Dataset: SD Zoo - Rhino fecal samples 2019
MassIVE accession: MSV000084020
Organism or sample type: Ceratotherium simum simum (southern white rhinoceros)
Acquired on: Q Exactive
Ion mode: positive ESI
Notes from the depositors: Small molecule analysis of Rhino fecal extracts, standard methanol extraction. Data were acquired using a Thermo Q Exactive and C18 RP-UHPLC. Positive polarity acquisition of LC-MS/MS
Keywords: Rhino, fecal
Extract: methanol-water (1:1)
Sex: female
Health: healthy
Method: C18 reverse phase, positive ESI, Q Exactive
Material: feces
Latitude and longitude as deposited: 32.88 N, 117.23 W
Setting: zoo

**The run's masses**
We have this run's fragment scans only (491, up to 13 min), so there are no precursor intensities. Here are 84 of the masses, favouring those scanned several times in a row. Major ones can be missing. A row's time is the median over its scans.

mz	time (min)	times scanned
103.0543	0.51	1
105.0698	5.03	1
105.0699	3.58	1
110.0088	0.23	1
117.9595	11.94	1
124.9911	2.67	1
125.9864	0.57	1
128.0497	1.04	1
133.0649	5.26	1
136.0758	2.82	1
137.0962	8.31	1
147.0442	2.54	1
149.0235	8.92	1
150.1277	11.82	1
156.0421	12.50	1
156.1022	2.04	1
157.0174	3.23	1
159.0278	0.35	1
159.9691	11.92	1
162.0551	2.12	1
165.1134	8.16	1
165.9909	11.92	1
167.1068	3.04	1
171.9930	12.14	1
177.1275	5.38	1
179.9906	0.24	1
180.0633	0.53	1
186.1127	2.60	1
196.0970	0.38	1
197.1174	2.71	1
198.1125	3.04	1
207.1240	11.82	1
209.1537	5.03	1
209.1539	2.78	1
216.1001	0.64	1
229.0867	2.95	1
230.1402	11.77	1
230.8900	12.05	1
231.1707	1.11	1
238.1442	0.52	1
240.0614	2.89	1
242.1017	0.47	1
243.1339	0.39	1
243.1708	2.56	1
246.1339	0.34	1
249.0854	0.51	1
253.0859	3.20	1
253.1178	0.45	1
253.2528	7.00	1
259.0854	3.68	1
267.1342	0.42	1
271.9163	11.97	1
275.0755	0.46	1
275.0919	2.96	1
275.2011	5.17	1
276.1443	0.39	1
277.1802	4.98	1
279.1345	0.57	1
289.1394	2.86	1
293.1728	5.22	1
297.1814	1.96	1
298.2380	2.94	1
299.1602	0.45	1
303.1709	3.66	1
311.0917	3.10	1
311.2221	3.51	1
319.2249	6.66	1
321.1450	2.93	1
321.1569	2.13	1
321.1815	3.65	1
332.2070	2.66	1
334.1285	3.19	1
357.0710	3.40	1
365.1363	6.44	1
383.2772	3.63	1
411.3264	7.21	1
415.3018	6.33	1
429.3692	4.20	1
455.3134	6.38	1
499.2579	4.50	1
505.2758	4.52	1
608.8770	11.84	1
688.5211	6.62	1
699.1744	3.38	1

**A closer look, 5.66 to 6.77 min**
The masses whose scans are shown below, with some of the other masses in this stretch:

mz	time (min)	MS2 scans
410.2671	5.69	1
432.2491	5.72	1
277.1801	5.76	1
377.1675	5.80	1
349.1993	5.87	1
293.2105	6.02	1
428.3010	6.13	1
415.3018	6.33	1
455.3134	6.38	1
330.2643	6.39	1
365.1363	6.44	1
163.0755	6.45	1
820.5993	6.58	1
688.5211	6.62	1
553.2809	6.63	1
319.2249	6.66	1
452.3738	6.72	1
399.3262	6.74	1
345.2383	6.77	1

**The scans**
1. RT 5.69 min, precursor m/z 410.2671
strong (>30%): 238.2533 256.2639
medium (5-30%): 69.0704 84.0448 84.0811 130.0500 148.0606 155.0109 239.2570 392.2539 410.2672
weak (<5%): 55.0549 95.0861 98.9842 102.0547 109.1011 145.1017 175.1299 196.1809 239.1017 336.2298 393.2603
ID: Lipid LPE O-14:1 (C19H40NO6P, [M+H]+); chains and positions are not fixed. Estimated probability 0.91.
Fragment ions:
69.0704 C5H9+
84.0448 C4H6NO+
84.0811 C5H10N+
95.0861 C7H11+
102.0547 C4H8NO2+
109.1011 C8H13+
130.0500 C5H8NO3+
155.0109 C3H8O5P+
238.2533 C16H32N+ (loss of C3H9O6P)
256.2639 C16H34NO+ (loss of C3H7O5P)
336.2298 C16H35NO4P+ (loss of C3H6O2)
410.2672 precursor

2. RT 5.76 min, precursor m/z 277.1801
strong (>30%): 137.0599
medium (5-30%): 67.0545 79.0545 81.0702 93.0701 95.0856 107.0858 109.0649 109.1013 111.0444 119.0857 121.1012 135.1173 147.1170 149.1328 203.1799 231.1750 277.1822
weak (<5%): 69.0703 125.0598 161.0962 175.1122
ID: The ion is C17H25O3+. Estimated probability 1.00.
Fragment ions:
67.0545 C5H7+
79.0545 C6H7+ (loss of C11H18O3)
81.0702 C6H9+ (loss of C11H16O3)
93.0701 C7H9+ (loss of C10H16O3)
95.0856 C7H11+ (loss of C10H14O3)
107.0858 C8H11+ (loss of C9H14O3)
109.0649 C7H9O+ (loss of C10H16O2)
109.1013 C8H13+ (loss of C9H12O3)
111.0444 C6H7O2+ (loss of C11H18O)
119.0857 C9H11+ (loss of C8H14O3)
121.1012 C9H13+ (loss of C8H12O3)
125.0598 C7H9O2+ (loss of C10H16O)
135.1173 C10H15+ (loss of C7H10O3)
137.0599 C8H9O2+ (loss of C9H16O)
147.1170 C11H15+ (loss of C6H10O3)
149.1328 C11H17+ (loss of C6H8O3)
161.0962 C11H13O+ (loss of C6H12O2)
175.1122 C12H15O+ (loss of C5H10O2)
203.1799 C15H23+ (loss of C2H2O3)
231.1750 C16H23O+ (loss of CH2O2)
277.1822 precursor

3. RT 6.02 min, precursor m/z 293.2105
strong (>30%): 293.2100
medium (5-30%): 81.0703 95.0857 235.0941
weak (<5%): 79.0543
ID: Tentative composition C18H29O3+. A better scan would help confirm this. Estimated probability 0.85.
Fragment ions:
79.0543 C6H7+
81.0703 C6H9+
95.0857 C7H11+ (loss of C11H18O3)
293.2100 precursor

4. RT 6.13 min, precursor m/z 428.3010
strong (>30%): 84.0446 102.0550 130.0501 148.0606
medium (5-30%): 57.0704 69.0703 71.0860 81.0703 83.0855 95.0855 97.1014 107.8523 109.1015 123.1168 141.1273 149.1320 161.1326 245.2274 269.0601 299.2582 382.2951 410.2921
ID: Ion C23H42NO6+, likely [M+H]+ of C23H41NO6; structure open. Estimated probability 0.92. Class: Carboxylic acids and derivatives.
Fragment ions:
57.0704 C4H9+
69.0703 C5H9+
71.0860 C5H11+
81.0703 C6H9+
83.0855 C6H11+
84.0446 C4H6NO+
95.0855 C7H11+
97.1014 C7H13+
102.0550 C4H8NO2+
109.1015 C8H13+
123.1168 C9H15+
130.0501 C5H8NO3+
141.1273 C9H17O+
148.0606 C5H10NO4+
149.1320 C11H17+
161.1326 C12H17+
245.2274 C18H29+ (loss of C5H13NO6)
299.2582 C18H35O3+ (loss of C5H7NO3)
382.2951 C22H40NO4+ (loss of CH2O2)

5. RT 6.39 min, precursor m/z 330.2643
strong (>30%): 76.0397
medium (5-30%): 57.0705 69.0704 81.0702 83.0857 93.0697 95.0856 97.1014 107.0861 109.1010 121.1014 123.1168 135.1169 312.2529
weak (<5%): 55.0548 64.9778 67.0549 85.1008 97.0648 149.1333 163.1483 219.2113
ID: [M+H]+, C18H35NO4, CCCCCCCCCCCCCC(O)CC(=O)NCC(=O)O, 3-hydroxyhexadecanoyl glycine [level 2] The spectrum does not place double bonds or branches.
Fragment ions:
55.0548 C4H7+
57.0705 C4H9+
67.0549 C5H7+
69.0704 C5H9+
76.0397 C2H6NO2+
81.0702 C6H9+
83.0857 C6H11+
85.1008 C6H13+
93.0697 C7H9+
95.0856 C7H11+
97.0648 C6H9O+
97.1014 C7H13+
107.0861 C8H11+
109.1010 C8H13+
121.1014 C9H13+
123.1168 C9H15+
135.1169 C10H15+
149.1333 C11H17+
163.1483 C12H19+
219.2113 C16H27+
312.2529 C18H34NO3+ (loss of H2O)

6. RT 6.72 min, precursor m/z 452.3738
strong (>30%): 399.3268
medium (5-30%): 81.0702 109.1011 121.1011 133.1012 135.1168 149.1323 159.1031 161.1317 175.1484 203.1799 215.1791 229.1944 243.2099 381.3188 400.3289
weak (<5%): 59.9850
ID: Ion C27H50NO4+, likely [M+NH4]+ of C27H46O4; structure open. Estimated probability 0.89. Class: Steroids and steroid derivatives.
Fragment ions:
81.0702 C6H9+
109.1011 C8H13+
121.1011 C9H13+
133.1012 C10H13+
135.1168 C10H15+
149.1323 C11H17+
175.1484 C13H19+
203.1799 C15H23+
215.1791 C16H23+
399.3268 C27H43O2+ (loss of 2 H2O + NH3)
Chance of each structure for C27H46O4 [M+NH4]+:
3beta,7beta-Dihydroxy-5beta-cholestan-26-oic acid, CC(CCCC(C)C1CCC2C3C(O)CC4CC(O)CCC4(C)C3CCC12C)C(=O)O (0.29)
3beta,12alpha-Dihydroxy-5beta-cholestan-26-oic acid, CC(CCCC(C)C1CCC2C3CCC4CC(O)CCC4(C)C3CC(O)C12C)C(=O)O (0.10)
other (0.61)

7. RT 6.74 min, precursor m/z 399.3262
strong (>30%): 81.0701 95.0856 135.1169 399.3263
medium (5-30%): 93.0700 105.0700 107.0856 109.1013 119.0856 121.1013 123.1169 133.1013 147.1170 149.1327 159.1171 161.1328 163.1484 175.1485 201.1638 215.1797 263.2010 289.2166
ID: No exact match. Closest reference: ChenoDeoxyCholic acid, CC(CCC(=O)O)C1CCC2C3C(O)CC4CC(O)CCC4(C)C3CCC12C ([M+H-2H2O]+ 357.2788), shifted by +42.0470 (+C3H6). Ion formula C27H43O2+.
Fragment ions:
81.0701 C6H9+
93.0700 C7H9+
95.0856 C7H11+
105.0700 C8H9+
107.0856 C8H11+
109.1013 C8H13+
119.0856 C9H11+
121.1013 C9H13+
123.1169 C9H15+
133.1013 C10H13+
135.1169 C10H15+
147.1170 C11H15+
149.1327 C11H17+
159.1171 C12H15+
161.1328 C12H17+
163.1484 C12H19+
175.1485 C13H19+
201.1638 C15H21+ (loss of C12H22O2)
215.1797 C16H23+ (loss of C11H20O2)
263.2010 C17H27O2+ (loss of C10H16)
289.2166 C19H29O2+ (loss of C8H14)
399.3263 precursor

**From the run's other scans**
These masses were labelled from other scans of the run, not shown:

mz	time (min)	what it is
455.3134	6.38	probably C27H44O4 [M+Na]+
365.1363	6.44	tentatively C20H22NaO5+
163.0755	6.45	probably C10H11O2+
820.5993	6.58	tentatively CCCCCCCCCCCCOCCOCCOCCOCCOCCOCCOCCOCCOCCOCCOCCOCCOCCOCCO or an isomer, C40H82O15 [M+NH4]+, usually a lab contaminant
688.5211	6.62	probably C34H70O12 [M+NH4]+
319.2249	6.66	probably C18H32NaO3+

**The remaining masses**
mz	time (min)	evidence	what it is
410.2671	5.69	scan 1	LPE O-14:1, C19H40NO6P [M+H]+
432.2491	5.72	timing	probably [M+Na]+ of the molecule that gives 410.2671 (LPE O-14:1)
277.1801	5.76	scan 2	C17H25O3+
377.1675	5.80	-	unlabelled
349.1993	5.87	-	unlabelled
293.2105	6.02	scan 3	tentatively C18H29O3+
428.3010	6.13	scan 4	probably C23H41NO6 [M+H]+
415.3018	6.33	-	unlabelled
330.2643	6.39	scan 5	putatively 3-hydroxyhexadecanoyl glycine or an isomer, C18H35NO4 [M+H]+
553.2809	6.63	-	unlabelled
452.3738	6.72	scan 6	probably C27H46O4 [M+NH4]+
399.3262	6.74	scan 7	C27H43O2+
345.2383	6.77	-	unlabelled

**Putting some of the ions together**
- At 5.69 min, 2 masses probably come from one molecule, LPE O-14:1 (C19H40NO6P): 410.2671 [M+H]+ and 432.2491 [M+Na]+.